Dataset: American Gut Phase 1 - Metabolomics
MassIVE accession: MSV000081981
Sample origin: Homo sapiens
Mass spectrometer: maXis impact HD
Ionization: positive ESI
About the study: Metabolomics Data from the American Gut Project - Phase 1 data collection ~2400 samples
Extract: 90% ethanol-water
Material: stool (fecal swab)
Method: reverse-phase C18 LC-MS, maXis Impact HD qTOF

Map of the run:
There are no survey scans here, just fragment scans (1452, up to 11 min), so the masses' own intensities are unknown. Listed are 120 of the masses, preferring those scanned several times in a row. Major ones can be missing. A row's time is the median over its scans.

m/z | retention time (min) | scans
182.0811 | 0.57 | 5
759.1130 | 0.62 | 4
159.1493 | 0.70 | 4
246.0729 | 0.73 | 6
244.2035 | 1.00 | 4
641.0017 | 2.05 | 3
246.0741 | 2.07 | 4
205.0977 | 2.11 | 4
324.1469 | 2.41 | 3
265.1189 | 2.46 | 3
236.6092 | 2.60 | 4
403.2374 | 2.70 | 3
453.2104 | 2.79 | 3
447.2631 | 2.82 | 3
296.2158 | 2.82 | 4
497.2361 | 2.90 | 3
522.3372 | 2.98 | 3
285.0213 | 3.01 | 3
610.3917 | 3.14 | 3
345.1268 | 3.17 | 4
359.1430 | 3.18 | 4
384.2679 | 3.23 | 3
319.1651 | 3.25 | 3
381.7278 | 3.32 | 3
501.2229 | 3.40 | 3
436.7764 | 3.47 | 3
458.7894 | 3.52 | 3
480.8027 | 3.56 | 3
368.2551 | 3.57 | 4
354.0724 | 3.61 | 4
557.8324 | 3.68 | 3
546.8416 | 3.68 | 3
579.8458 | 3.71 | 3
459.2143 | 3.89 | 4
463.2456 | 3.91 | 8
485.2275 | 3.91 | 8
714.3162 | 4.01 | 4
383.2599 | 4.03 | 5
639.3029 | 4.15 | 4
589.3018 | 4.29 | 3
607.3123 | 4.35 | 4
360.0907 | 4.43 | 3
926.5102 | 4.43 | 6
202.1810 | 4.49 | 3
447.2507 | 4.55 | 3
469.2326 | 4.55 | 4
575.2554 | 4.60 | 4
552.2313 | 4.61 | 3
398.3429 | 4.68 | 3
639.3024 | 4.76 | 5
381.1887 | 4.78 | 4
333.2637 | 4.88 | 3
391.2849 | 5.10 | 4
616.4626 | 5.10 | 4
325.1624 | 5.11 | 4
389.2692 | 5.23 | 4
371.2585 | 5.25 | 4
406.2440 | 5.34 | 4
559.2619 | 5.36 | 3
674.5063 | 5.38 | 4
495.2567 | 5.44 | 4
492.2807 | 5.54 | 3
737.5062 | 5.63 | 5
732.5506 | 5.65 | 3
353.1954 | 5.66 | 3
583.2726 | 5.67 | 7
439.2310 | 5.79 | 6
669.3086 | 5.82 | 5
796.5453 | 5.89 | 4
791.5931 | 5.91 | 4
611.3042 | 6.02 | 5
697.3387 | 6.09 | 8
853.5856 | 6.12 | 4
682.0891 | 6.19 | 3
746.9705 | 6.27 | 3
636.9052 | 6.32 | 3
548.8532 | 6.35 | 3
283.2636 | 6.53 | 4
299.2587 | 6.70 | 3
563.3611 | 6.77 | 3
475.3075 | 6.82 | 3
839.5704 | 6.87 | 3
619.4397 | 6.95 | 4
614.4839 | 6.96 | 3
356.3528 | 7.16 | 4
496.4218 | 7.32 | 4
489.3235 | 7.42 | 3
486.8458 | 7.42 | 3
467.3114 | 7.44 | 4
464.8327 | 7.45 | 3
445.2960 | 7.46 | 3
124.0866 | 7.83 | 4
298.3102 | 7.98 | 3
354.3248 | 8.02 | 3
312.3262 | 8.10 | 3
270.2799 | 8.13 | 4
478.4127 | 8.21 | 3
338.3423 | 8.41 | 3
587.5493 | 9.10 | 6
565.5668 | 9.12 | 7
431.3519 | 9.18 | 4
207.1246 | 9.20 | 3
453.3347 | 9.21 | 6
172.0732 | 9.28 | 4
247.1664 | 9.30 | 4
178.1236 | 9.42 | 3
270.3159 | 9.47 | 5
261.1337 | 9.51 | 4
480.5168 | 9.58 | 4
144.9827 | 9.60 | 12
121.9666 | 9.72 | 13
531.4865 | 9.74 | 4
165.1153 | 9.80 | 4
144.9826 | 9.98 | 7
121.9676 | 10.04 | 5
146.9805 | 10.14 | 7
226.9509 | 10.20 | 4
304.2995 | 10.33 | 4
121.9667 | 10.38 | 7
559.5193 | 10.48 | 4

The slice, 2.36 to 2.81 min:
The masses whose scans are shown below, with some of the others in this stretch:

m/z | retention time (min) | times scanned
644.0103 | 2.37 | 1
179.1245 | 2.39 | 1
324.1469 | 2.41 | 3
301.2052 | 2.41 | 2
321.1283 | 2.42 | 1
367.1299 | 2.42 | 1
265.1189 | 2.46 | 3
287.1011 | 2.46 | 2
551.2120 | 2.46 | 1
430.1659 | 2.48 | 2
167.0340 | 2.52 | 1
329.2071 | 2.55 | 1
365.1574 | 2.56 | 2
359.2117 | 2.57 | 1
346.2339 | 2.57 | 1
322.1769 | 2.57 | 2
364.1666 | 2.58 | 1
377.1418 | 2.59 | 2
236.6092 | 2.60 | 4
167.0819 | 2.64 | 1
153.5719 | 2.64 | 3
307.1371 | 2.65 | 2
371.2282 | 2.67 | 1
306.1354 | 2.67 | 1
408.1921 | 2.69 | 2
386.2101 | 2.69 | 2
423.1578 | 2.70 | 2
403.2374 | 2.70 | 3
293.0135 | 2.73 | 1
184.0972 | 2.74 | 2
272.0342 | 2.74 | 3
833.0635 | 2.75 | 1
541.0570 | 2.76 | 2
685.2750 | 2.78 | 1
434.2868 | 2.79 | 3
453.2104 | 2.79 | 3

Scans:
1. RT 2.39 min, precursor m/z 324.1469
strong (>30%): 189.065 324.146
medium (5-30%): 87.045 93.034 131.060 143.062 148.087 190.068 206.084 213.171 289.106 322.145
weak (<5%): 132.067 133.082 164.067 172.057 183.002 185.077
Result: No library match. Formula: undetermined. Small ions: 131.060 C8H7N2+, 93.034 C6H5O+, 87.045 C4H7O2+.

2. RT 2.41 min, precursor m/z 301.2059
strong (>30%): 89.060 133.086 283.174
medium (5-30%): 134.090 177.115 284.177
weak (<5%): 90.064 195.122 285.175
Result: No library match. Formula: undetermined. Small ions: 89.060 C4H9O2+. Commonly read as 89.060 (polyethylene glycol unit), though other structures fit.

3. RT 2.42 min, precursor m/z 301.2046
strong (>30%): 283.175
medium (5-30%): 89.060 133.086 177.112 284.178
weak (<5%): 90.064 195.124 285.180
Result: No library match. Formula: undetermined. Small ions: 89.060 C4H9O2+. Commonly read as 89.060 (polyethylene glycol unit), though other structures fit.

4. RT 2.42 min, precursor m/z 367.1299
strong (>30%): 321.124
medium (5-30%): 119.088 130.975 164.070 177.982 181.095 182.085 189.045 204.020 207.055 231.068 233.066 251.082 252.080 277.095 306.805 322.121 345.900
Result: Best ion formula, uncertain: C20H19N2O5+. A better scan would help confirm this. Confidence 0.85.
Peaks: 321.124 C19H17N2O3+ loss of CH2O2; 277.095 C17H13N2O2+ loss of C3H6O3; 252.080 C19H10N+; 251.082 C15H11N2O2+; 207.055 C13H7N2O+; 164.070 C9H10NO2+

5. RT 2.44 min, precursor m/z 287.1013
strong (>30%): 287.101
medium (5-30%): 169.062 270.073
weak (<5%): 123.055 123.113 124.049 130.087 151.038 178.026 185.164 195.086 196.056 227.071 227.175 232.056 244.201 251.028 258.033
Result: [M+Na]+ of C13H16N2O4; a weak lead is Phenylacetylglutamine, NC(=O)CCC(NC(=O)Cc1ccccc1)C(=O)O or something close to it.

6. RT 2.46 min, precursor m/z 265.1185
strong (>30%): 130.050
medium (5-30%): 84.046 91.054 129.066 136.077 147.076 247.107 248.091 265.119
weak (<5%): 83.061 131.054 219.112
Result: Appears at about the same time as scan 5, and the two masses fit one molecule, C13H16N2O4, as [M+Na]+ there and [M+H]+ here. Putatively Phenylacetylglutamine (C13H16N2O4, [M+H]+): N=C(O)CCC(N=C(O)Cc1ccccc1)C(=O)O.
Peaks: 265.119 C13H17N2O4+ (precursor); 248.091 C13H14NO4+ loss of NH3; 247.107 C13H15N2O3+ loss of H2O; 219.112 C12H15N2O2+ loss of CH2O2; 147.076 C5H11N2O3+; 130.050 C5H8NO3+ (piece *C(CCC(=N)O)C(=O)O); 129.066 C5H9N2O2+; 91.054 C7H7+ benzyl/tropylium; 83.061 C4H7N2+

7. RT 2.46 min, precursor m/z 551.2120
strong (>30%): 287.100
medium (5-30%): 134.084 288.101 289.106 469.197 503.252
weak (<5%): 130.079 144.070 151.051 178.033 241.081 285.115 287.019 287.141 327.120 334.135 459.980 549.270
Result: Comes out with scan 6, and the two masses fit one molecule, C13H16N2O4, as [M+H]+ there and [2M+Na]+ here. Likely Phenylacetylglutamine, NC(=O)CCC(NC(=O)Cc1ccccc1)C(=O)O (C13H16N2O4, [2M+Na]+). Another ion of the same compound would help confirm this. Confidence 0.89.
Peaks: 469.197 C25H29N2O7+ loss of CH3N2NaO; 241.081 C10H13N2O5+

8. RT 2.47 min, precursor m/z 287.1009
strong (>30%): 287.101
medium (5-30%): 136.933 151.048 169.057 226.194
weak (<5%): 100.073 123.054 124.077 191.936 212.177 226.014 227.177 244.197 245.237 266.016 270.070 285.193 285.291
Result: Appears at about the same time as scan 6, and together they fit one molecule, C13H16N2O4, as [M+H]+ there and [M+Na]+ here. So this ion is probably C13H16N2NaO4+.

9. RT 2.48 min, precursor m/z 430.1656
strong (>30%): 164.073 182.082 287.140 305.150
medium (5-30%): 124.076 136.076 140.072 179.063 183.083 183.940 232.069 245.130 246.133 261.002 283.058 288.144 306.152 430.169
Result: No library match. Formula: undetermined. Small ions: 136.076 C8H10NO+. Commonly read as 136.076 (tyrosine immonium), though other structures fit.

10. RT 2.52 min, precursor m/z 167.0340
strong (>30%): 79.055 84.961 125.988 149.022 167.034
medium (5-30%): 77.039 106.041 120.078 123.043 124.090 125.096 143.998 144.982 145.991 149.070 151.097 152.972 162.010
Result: C8H7O4+; most likely C8H6O4 as [M+H]+. No structure assigned.

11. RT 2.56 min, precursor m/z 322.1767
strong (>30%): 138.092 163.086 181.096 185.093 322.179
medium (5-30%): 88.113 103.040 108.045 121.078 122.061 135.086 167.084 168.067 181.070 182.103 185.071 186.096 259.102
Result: Best ion formula, uncertain: C16H24N3O4+. A better scan would help confirm this. Confidence 0.72.
Peaks: 322.179 C16H24N3O4+ (precursor); 181.096 C9H13N2O2+; 163.086 C9H11N2O+; 138.092 C8H12NO+; 122.061 C7H8NO+; 103.040 C4H7O3+

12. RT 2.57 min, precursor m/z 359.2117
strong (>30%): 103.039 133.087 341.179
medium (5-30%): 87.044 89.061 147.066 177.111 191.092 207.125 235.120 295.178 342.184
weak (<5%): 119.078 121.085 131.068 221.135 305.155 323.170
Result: Likely magnesium adduct ion: MgC17H35O4S+. Confidence 0.81.

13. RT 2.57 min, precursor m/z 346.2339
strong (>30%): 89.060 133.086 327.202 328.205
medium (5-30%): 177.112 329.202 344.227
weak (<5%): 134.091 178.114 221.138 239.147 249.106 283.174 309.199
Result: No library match. Formula: undetermined. Small ions: 133.086 C6H13O3+, 89.060 C4H9O2+. Commonly read as 133.086 (polyethylene glycol unit), 89.060 (polyethylene glycol unit), though other structures fit.

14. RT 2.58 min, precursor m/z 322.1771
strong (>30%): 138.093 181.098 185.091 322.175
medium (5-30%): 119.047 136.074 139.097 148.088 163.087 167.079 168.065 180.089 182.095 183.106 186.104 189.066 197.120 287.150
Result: Best ion formula, uncertain: C16H24N3O4+. A better scan would help confirm this.

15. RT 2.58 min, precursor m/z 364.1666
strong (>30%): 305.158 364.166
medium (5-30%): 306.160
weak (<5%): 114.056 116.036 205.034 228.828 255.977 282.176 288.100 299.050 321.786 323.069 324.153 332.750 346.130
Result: Best ion formula, uncertain: C21H22N3O3+. A better scan would help confirm this.

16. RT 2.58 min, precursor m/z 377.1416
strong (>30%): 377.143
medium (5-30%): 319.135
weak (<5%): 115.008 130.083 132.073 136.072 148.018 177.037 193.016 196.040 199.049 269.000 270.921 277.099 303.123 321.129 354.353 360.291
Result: Best ion formula, uncertain: C14H26NaO10+. A better scan would help confirm this.

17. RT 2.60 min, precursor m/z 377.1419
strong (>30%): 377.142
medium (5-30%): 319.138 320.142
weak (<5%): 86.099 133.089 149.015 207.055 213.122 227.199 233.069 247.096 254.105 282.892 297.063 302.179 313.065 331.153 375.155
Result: Best ion formula, uncertain: C14H26NaO10+. A better scan would help confirm this.

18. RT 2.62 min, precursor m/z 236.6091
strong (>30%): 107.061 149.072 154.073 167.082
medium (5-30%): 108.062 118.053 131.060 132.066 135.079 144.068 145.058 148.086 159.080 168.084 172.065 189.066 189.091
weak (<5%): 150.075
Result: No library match. Formula: undetermined.

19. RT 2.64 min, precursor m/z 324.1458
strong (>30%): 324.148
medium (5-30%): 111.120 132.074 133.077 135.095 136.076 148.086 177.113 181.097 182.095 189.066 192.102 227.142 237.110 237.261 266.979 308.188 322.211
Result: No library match. Formula: undetermined. Losses from the precursor: C5H8O4 to 192.102. Small ions: 148.086 C8H10N3+.

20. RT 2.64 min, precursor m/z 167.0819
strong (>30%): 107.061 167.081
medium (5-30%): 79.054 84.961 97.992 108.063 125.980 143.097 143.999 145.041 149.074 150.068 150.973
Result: C8H11N2O2+; most likely C8H10N2O2 as [M+H]+. No structure assigned.

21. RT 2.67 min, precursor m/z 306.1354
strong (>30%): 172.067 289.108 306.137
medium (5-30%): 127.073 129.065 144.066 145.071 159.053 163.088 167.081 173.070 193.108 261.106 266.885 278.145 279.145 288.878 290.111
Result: Best ion formula, uncertain: C17H16N5O+. Confidence 0.57.
Peaks: 306.137 C17H16N5O+ (precursor); 289.108 C17H13N4O+ loss of NH3; 167.081 C6H9N5O+•; 159.053 C7H5N5+•

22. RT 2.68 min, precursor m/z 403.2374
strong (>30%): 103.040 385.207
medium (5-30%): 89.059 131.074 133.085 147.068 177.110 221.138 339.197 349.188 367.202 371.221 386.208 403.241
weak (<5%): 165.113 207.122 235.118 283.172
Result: Likely magnesium adduct ion: MgC14H36N4O6Na+. Confidence 0.73.

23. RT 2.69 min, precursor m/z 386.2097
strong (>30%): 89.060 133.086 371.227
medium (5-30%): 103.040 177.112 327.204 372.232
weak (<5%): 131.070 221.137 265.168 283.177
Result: Likely magnesium adduct ion: MgC13H34N2O9+. A better scan would help confirm this. Confidence 0.71.

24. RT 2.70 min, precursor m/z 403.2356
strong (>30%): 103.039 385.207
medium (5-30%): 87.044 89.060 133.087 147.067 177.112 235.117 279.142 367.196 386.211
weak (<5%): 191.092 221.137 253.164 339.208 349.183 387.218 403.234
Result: Likely magnesium adduct ion: MgC14H36N4O6Na+. Confidence 0.73.

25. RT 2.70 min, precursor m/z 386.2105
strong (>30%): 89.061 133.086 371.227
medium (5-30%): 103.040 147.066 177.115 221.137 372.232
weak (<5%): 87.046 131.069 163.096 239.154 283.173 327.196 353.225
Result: Likely magnesium adduct ion: MgC13H34N2O9+. A better scan would help confirm this. Confidence 0.72.

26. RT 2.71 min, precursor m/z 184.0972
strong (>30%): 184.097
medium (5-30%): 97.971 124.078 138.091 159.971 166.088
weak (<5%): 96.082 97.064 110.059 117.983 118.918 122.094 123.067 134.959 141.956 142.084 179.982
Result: Composition C9H14NO3+; not identified further.

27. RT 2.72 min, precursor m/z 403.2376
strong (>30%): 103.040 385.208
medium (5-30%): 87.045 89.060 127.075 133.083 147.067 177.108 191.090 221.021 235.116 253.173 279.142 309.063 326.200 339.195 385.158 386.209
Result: Likely magnesium adduct ion: MgC14H36N4O6Na+. Confidence 0.73.

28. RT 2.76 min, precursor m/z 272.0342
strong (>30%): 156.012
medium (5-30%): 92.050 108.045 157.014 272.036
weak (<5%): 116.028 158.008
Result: Tentatively sulfamethizole, Cc1nnc(NS(=O)(=O)c2ccc(N)cc2)s1 (C9H10N4O2S2, [M+H]+). The selected precursor is its M+1 isotope peak. Confidence 0.61.

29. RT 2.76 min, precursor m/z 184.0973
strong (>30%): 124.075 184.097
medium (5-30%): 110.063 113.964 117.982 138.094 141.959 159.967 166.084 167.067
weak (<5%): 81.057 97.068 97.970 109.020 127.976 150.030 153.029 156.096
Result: C9H14NO3+; most likely C9H13NO3 as [M+H]+. No structure assigned.

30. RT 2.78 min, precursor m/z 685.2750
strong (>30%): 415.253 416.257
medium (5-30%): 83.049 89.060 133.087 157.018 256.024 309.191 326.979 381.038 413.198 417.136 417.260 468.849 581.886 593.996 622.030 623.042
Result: Level 4: C36H39F3N2O8 | [M+H]+.
Peaks: 309.191 C14H29O7+; 83.049 C5H7O+

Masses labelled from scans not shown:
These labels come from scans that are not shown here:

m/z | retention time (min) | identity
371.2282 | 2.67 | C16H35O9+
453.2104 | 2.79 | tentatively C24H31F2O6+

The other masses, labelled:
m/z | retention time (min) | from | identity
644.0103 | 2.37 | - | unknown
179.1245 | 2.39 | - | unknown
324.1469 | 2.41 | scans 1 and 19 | unknown
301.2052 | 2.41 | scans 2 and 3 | unknown
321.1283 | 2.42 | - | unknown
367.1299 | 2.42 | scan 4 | tentatively C20H19N2O5+
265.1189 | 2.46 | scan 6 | putatively Phenylacetylglutamine, C13H16N2O4 [M+H]+
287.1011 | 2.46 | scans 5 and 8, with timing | probably [M+Na]+ of the molecule that gives 265.1189 (putatively Phenylacetylglutamine)
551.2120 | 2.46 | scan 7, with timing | probably [2M+Na]+ of the molecule that gives 265.1189 (putatively Phenylacetylglutamine)
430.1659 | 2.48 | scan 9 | unknown
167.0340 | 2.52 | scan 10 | probably C8H6O4 [M+H]+
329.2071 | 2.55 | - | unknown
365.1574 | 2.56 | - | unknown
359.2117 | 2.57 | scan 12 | probably a magnesium adduct ion
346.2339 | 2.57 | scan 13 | unknown
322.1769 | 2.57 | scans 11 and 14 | tentatively C16H24N3O4+
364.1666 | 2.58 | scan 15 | tentatively C21H22N3O3+
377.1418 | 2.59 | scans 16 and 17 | tentatively C14H26NaO10+
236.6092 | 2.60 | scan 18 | unknown
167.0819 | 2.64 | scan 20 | probably C8H10N2O2 [M+H]+
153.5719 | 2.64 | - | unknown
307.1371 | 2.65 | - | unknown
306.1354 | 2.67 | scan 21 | tentatively C17H16N5O+
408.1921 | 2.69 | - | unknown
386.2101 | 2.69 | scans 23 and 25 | probably a magnesium adduct ion
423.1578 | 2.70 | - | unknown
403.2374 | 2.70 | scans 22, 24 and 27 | probably a magnesium adduct ion
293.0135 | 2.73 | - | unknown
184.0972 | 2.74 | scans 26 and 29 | probably C9H13NO3 [M+H]+
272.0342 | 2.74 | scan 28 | perhaps an isotope peak of C9H11N4O2S2+
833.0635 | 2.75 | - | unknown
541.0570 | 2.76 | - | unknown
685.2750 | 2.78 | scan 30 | probably C36H39F3N2O8 [M+H]+
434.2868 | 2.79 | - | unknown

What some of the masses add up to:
- At 2.46 min, 3 masses probably come from one molecule, putatively Phenylacetylglutamine (C13H16N2O4): 265.1189 [M+H]+, 287.1011 [M+Na]+ and 551.2120 [2M+Na]+.